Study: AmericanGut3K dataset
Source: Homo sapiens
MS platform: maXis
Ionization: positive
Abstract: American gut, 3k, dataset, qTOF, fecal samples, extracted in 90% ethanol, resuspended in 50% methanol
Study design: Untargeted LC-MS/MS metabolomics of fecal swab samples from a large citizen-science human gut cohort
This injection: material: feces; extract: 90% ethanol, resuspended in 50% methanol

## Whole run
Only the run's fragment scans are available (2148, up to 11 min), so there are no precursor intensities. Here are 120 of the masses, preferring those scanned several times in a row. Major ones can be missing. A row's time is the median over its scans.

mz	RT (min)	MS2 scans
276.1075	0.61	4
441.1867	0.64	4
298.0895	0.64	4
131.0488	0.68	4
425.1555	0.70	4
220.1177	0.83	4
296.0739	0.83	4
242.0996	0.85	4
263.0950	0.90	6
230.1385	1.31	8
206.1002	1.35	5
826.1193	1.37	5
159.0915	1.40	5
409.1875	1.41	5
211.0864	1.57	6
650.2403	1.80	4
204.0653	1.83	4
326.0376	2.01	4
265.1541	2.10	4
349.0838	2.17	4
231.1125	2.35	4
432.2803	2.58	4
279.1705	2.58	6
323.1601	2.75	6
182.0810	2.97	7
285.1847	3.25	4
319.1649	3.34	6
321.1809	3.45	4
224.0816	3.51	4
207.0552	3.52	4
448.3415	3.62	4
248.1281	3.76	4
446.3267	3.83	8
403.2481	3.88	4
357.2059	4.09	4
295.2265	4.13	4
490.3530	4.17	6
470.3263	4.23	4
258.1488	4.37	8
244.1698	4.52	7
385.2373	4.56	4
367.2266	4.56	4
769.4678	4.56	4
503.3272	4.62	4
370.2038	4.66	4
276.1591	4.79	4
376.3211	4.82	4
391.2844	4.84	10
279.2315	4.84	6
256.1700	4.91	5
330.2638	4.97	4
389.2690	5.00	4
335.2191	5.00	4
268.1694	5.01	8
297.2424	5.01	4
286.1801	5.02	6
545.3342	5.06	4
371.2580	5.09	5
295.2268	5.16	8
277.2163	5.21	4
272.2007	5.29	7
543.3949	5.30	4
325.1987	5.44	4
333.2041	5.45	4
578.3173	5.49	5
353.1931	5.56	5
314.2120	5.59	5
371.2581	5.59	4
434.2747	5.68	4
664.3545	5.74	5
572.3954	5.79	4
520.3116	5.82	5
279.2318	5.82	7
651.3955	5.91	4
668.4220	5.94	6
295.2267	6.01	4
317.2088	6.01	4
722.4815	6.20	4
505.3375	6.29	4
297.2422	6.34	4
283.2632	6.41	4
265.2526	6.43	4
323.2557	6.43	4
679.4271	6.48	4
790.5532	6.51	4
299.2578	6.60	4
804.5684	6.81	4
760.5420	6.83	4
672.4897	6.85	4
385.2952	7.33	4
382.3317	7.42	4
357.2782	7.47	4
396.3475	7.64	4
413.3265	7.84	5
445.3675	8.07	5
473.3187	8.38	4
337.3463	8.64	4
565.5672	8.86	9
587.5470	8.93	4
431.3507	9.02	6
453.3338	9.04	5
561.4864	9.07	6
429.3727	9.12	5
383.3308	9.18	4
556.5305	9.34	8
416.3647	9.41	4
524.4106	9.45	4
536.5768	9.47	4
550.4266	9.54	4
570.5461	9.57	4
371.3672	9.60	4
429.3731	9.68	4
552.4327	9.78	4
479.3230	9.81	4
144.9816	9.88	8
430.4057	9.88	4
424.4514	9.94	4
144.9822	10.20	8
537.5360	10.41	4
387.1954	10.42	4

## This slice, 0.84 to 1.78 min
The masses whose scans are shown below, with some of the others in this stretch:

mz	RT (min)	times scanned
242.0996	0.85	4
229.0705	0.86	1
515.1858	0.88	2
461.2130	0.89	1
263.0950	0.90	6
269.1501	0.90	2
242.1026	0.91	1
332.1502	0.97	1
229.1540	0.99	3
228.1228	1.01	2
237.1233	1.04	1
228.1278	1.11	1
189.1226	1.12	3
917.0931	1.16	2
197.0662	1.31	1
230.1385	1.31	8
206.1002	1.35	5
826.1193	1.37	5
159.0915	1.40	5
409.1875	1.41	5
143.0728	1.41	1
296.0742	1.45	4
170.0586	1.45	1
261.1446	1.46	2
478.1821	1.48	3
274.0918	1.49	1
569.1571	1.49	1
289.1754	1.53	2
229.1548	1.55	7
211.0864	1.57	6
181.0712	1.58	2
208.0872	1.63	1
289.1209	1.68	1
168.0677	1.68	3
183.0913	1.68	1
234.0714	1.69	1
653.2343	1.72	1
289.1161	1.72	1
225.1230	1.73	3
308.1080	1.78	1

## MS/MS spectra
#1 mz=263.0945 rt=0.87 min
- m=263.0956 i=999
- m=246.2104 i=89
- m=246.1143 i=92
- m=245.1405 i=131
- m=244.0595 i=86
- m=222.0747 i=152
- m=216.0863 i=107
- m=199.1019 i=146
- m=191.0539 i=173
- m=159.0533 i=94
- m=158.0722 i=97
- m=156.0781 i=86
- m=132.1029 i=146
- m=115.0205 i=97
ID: The ion is C12H15N4OS+. A better scan would help confirm this.

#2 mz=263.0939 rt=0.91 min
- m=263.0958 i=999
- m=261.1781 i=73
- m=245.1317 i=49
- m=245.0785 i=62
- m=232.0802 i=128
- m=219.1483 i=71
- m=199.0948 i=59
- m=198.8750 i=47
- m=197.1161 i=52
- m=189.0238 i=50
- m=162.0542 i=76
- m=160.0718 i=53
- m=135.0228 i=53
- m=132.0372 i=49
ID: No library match. No formula scored well.

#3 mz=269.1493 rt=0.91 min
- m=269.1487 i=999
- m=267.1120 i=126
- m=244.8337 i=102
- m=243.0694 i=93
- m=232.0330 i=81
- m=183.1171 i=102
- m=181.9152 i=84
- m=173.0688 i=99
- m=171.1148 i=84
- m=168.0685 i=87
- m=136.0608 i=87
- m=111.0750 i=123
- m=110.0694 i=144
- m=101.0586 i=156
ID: Best ion formula, uncertain: C13H21N2O4+. This ion alone may not settle the call.

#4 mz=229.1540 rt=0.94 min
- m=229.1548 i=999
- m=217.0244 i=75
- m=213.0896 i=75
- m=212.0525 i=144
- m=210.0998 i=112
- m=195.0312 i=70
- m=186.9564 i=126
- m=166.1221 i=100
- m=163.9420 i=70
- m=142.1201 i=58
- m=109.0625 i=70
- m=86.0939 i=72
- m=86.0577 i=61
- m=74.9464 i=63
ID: The ion is C11H21N2O3+. A better scan would help confirm this.

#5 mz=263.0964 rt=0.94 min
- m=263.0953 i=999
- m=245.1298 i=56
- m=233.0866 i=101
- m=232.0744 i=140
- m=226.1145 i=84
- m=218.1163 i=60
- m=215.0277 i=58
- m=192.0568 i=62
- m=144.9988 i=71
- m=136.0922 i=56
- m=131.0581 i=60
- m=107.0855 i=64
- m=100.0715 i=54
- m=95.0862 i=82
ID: Best ion formula, uncertain: C12H15N4OS+.

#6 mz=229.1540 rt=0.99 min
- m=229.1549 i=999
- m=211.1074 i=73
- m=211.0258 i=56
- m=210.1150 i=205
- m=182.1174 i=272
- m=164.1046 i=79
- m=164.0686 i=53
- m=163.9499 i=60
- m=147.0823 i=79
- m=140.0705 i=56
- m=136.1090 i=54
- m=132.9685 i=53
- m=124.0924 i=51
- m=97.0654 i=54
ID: Best ion formula, uncertain: C11H21N2O3+. A better scan would help confirm this.

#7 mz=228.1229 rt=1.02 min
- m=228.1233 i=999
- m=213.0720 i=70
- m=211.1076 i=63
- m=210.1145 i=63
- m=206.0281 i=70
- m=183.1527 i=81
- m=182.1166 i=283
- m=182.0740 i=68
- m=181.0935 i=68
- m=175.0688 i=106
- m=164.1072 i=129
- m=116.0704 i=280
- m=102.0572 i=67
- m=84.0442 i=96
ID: The ion is C11H18NO4+.

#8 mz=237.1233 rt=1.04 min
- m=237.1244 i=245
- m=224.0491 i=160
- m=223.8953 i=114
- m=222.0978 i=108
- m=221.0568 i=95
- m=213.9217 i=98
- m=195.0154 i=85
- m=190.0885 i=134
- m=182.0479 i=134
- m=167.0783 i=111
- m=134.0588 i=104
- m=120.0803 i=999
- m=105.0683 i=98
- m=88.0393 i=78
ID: The ion is C12H17N2O3+.
Assigned peaks:
- m/z 88.0393 C3H6NO2+ (loss of C9H11NO)
- m/z 120.0803 C8H10N+ (loss of C4H7NO3)
- m/z 134.0588 C8H8NO+ (loss of C4H9NO2)
- m/z 237.1244 C12H17N2O3+ (precursor)
Ranked candidates for C12H16N2O3 [M+H]+:
- 0.10 beta-Ala-Phe, NCCC(=O)NC(Cc1ccccc1)C(=O)O
- 0.90 other

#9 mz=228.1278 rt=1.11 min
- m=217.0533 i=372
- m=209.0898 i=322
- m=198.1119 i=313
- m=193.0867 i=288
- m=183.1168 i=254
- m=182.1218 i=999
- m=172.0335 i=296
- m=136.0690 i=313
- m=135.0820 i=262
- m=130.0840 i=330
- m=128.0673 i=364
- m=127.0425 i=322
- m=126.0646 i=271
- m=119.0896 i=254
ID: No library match. No formula scored well. Losses from the precursor: CH2O2 to 182.1218.

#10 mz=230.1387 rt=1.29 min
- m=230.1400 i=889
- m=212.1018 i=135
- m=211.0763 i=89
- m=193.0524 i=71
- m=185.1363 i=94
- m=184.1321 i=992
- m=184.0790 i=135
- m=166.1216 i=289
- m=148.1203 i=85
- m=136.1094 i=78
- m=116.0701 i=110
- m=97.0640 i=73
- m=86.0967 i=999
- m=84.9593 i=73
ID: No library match. Formula candidates: C11H20NO4+, score 0.94. The first would be C11H19NO4 as [M+H]+. Under C11H20NO4+: fragments: 184.1321 C10H18NO2+, 166.1216 C10H16NO+, 116.0701 C5H10NO2+, 97.0640 C6H9O+, 86.0967 C5H12N+. Losses from the precursor: CH2O2 to 184.1321, CH2O2 + H2O to 166.1216.

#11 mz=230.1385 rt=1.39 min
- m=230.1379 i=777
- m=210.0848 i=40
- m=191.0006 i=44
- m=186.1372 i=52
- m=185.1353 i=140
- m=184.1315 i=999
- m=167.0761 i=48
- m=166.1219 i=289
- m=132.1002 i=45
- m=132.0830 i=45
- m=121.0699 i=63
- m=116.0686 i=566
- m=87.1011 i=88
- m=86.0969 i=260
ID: The ion is C11H20NO4+. A better scan would help confirm this.

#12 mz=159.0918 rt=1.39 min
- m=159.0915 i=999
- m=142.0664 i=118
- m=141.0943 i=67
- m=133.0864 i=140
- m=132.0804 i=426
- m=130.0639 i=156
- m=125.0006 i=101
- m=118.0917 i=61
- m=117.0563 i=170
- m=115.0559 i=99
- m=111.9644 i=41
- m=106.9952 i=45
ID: Ion C10H11N2+, likely [M+H]+ of C10H10N2; structure open. A better scan would help confirm this.
Assigned peaks:
- m/z 117.0563 C8H7N+•
- m/z 130.0639 C9H8N+ (loss of CH3N)
- m/z 132.0804 C9H10N+ (loss of HCN)
- m/z 159.0915 C10H11N2+ (precursor)
Ranked candidates for C10H10N2 [M+H]+:
- 0.25 1,5-Naphthalenediamine, Nc1cccc2c(N)cccc12
- 0.75 other

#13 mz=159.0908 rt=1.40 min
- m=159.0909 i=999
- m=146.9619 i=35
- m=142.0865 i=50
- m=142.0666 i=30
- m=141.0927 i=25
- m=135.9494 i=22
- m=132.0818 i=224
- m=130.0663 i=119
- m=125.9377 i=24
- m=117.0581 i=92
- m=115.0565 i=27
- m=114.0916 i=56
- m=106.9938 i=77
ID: Best ion formula, uncertain: C10H11N2+. A better scan would help confirm this.

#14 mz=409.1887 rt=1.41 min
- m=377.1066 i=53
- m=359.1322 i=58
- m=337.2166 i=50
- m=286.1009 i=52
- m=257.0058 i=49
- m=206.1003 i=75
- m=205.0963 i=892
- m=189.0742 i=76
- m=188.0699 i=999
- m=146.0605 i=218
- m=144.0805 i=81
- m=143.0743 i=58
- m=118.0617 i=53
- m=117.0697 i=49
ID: Best ion formula, uncertain: C22H25N4O4+. A better scan would help confirm this.
Assigned peaks:
- m/z 117.0697 C9H9+
- m/z 118.0617 C3H8N3O2+
- m/z 144.0805 C10H10N+
- m/z 146.0605 C9H8NO+
- m/z 188.0699 C11H10NO2+
- m/z 205.0963 C11H13N2O2+

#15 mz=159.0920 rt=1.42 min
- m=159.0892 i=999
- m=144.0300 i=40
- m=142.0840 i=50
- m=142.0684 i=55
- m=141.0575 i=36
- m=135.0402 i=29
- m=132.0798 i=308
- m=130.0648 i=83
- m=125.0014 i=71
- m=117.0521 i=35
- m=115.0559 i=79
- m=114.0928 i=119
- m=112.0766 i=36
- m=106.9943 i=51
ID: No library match. No formula scored well. Losses from the precursor: HCN to 132.0798. Fragments with one fitting formula: 130.0648 C9H8N+.

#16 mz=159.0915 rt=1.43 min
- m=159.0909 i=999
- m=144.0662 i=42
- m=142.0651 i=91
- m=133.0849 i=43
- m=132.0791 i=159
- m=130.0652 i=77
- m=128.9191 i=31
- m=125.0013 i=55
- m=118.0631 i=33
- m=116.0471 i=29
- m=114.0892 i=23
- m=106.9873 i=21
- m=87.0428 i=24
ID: Best ion formula, uncertain: C10H11N2+. A better scan would help confirm this.

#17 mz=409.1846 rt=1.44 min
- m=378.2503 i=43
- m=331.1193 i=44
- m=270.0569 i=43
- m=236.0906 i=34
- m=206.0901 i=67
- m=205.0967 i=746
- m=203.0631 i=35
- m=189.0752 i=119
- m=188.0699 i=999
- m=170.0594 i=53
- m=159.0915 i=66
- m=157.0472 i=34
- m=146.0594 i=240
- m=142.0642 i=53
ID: The ion is C22H25N4O4+.
Assigned peaks:
- m/z 142.0642 C10H8N+
- m/z 146.0594 C9H8NO+
- m/z 159.0915 C10H11N2+
- m/z 170.0594 C11H8NO+
- m/z 188.0699 C11H10NO2+
- m/z 205.0967 C11H13N2O2+

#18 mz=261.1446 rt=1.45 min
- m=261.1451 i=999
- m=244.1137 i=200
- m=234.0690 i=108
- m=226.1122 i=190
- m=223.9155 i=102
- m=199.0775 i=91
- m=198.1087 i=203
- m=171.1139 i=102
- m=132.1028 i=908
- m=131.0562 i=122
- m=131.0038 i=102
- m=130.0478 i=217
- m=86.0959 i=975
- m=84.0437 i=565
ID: [M+H]+ of C11H20N2O5; a weak lead is gamma-Glutamylleucine, CC(C)CC(NC(=O)CCC(N)C(=O)O)C(=O)O or something close to it.

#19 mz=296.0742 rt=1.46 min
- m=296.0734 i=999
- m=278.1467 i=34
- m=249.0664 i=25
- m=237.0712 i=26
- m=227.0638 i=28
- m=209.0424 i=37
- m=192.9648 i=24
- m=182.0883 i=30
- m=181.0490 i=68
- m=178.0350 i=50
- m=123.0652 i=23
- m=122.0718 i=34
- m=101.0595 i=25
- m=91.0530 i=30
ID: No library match. No formula scored well. Fragments with one fitting formula: 101.0595 C5H9O2+.

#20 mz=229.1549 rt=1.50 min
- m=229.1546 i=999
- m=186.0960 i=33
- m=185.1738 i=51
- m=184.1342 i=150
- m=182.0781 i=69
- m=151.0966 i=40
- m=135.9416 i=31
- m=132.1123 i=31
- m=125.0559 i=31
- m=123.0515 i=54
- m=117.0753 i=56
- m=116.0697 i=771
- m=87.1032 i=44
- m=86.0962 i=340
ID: Ion C11H21N2O3+, likely [M+H]+ of C11H20N2O3; structure open. Likely class: Carboxylic acids and derivatives. A better scan would help confirm this.
Assigned peaks:
- m/z 86.0962 C5H12N+ (loss of C6H9NO3)
- m/z 116.0697 C5H10NO2+ (loss of C6H11NO)
- m/z 229.1546 C11H21N2O3+ (precursor)

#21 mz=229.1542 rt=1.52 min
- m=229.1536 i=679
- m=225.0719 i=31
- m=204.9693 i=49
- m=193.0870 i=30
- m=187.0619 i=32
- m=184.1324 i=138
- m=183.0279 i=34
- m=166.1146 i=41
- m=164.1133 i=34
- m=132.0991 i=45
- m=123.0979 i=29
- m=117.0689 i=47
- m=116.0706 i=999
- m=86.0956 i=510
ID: Ion C11H21N2O3+, likely [M+H]+ of C11H20N2O3; structure open. Likely class: Carboxylic acids and derivatives. A better scan would help confirm this.
Assigned peaks:
- m/z 86.0956 C5H12N+ (loss of C6H9NO3)
- m/z 116.0706 C5H10NO2+ (loss of C6H11NO)
- m/z 117.0689 C9H9+
- m/z 184.1324 C10H18NO2+ (loss of CH3NO)
- m/z 229.1536 C11H21N2O3+ (precursor)
Ranked candidates for C11H20N2O3 [M+H]+:
- 0.17 H-Ile-Pro-OH, CCC(C)C(N)C(=O)N1CCCC1C(=O)O
- 0.09 Leucylproline, CC(C)CC(N)C(=O)N1CCCC1C(=O)O
- 0.74 other

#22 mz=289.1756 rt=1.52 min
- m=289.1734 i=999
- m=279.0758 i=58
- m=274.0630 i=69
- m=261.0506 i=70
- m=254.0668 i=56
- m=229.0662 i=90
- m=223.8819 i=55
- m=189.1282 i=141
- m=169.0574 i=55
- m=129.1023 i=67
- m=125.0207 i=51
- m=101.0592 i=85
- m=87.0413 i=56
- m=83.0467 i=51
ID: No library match. No formula scored well. Fragments with one fitting formula: 129.1023 C6H13N2O+, 101.0592 C5H9O2+.

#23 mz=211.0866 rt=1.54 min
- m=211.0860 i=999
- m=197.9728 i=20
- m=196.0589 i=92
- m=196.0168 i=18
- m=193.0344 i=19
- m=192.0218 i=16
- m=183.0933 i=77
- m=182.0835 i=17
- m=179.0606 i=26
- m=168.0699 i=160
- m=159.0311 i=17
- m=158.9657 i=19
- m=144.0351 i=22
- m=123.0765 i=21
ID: The ion is C13H11N2O+. A better scan would help confirm this.

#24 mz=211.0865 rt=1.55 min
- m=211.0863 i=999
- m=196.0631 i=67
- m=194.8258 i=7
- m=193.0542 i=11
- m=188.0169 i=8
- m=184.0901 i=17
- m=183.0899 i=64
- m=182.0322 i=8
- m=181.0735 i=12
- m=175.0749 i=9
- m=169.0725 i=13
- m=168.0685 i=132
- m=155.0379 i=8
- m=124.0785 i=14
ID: Ion C13H11N2O+, likely [M+H]+ of C13H10N2O; structure open. A better scan would help confirm this.
Assigned peaks:
- m/z 168.0685 C11H8N2+•
- m/z 196.0631 C12H8N2O+•
- m/z 211.0863 C13H11N2O+ (precursor)
Ranked candidates:
- 0.35 Pyocyanin, C[n+]1c2ccccc2nc2c([O-])cccc21 as [M+H]+
- 0.03 C[n+]1c2ccccc2nc2cc(O)ccc21 as [M]+
- 0.62 other

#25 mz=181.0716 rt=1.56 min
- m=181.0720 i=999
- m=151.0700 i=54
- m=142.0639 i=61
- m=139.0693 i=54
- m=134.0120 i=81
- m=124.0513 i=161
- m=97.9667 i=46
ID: Best ion formula, uncertain: C7H9N4O2+.

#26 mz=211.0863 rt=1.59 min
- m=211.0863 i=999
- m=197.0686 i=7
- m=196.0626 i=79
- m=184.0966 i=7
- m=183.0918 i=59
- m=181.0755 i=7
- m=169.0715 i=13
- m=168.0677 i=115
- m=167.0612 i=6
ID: Pyocyanin, C13H10N2O, [M+H]+, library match (level 2). SMILES Cn1c2cccc(=O)c-2nc2ccccc21.
Assigned peaks:
- m/z 168.0677 C11H8N2+•
- m/z 181.0755 C12H9N2+ (loss of CH2O)
- m/z 183.0918 C12H11N2+ (loss of CO)
- m/z 196.0626 C12H8N2O+•
- m/z 211.0863 C13H11N2O+ (precursor)

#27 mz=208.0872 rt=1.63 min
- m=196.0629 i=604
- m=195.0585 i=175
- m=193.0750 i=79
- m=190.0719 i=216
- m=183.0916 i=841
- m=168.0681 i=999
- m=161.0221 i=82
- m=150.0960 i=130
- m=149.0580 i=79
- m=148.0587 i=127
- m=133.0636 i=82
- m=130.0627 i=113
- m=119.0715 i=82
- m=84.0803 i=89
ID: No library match. No formula scored well.

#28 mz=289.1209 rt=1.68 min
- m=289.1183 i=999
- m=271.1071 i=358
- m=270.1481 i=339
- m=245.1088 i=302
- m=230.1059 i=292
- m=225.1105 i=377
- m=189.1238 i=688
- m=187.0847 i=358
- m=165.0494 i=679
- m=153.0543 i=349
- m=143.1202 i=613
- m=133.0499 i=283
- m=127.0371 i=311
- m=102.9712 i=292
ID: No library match. No formula scored well. Fragments with one fitting formula: 153.0543 C8H9O3+.

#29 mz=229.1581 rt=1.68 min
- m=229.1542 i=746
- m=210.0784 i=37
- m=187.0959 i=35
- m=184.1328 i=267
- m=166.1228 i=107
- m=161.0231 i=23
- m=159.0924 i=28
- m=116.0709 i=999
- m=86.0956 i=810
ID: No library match. No formula scored well.

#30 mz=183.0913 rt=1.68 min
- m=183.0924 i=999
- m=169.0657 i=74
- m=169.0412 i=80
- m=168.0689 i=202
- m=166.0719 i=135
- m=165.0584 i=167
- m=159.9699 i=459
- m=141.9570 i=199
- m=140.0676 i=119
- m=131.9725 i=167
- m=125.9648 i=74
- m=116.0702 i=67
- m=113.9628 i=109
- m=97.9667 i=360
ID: Best ion formula, uncertain: C12H11N2+. Possibly formed in the source.

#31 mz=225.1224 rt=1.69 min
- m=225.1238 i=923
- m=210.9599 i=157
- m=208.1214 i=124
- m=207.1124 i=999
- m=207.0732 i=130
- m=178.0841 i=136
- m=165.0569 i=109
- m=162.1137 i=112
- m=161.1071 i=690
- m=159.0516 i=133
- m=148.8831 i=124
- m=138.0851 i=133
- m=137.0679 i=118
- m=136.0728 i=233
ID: Ion C11H17N2O3+, likely [M+H]+ of C11H16N2O3; structure open. A better scan would help confirm this.
Assigned peaks:
- m/z 161.1071 C10H13N2+ (loss of CH2O2 + H2O)
- m/z 207.1124 C11H15N2O2+ (loss of H2O)
- m/z 225.1238 C11H17N2O3+ (precursor)

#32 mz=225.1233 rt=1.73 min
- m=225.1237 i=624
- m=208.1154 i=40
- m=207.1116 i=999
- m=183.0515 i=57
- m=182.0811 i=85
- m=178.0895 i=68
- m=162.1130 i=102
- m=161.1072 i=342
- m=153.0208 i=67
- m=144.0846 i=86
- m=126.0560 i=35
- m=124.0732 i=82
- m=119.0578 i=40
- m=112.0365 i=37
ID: Ion C11H17N2O3+, likely [M+H]+ of C11H16N2O3; structure open. A better scan would help confirm this.
Assigned peaks:
- m/z 161.1072 C10H13N2+ (loss of CH2O2 + H2O)
- m/z 182.0811 C9H12NO3+ (loss of C2H5N)
- m/z 207.1116 C11H15N2O2+ (loss of H2O)
- m/z 225.1237 C11H17N2O3+ (precursor)

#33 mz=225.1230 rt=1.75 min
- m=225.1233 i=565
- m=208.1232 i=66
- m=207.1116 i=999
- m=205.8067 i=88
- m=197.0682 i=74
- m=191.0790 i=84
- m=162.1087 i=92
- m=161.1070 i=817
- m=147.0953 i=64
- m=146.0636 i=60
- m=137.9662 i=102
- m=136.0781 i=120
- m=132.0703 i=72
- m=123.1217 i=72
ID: Ion C11H17N2O3+, likely [M+H]+ of C11H16N2O3; structure open. Likely class: Carboxylic acids and derivatives. A better scan would help confirm this.
Assigned peaks:
- m/z 161.1070 C10H13N2+ (loss of CH2O2 + H2O)
- m/z 207.1116 C11H15N2O2+ (loss of H2O)
- m/z 225.1233 C11H17N2O3+ (precursor)
Ranked candidates for C11H16N2O3 [M+H]+:
- 0.42 2-amino-6-(2-formylpyrrol-1-yl)hexanoic acid, NC(CCCCn1cccc1C=O)C(=O)O
- 0.58 other

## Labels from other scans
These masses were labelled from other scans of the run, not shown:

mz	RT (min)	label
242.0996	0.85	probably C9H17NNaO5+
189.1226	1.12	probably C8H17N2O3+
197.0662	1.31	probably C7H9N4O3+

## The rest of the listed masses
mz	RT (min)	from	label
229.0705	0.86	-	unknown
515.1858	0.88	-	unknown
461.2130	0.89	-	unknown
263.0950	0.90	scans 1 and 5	probably C12H15N4OS+
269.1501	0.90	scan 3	tentatively C13H21N2O4+
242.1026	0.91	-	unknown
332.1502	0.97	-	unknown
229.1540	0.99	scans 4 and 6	probably C11H21N2O3+
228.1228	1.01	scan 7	probably C11H18NO4+
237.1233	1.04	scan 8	C12H17N2O3+
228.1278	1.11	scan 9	unknown
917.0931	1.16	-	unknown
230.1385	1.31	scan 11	probably C11H20NO4+
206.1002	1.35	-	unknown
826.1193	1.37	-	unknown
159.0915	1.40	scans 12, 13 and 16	probably C10H10N2 [M+H]+
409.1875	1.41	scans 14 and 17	tentatively C22H25N4O4+
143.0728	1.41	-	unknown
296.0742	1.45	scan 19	unknown
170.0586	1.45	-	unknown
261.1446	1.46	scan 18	tentatively gamma-Glutamylleucine or an isomer, C11H20N2O5 [M+H]+
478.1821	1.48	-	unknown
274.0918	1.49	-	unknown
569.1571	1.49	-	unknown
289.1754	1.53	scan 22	unknown
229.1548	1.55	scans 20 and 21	probably C11H20N2O3 [M+H]+
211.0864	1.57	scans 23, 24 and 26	putatively Pyocyanin, C13H10N2O [M+H]+
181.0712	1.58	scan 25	tentatively C7H9N4O2+
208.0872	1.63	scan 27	unknown
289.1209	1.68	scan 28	unknown
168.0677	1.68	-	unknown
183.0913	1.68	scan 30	tentatively C12H11N2+
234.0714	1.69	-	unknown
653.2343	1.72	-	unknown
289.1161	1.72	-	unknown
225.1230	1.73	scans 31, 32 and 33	probably C11H16N2O3 [M+H]+
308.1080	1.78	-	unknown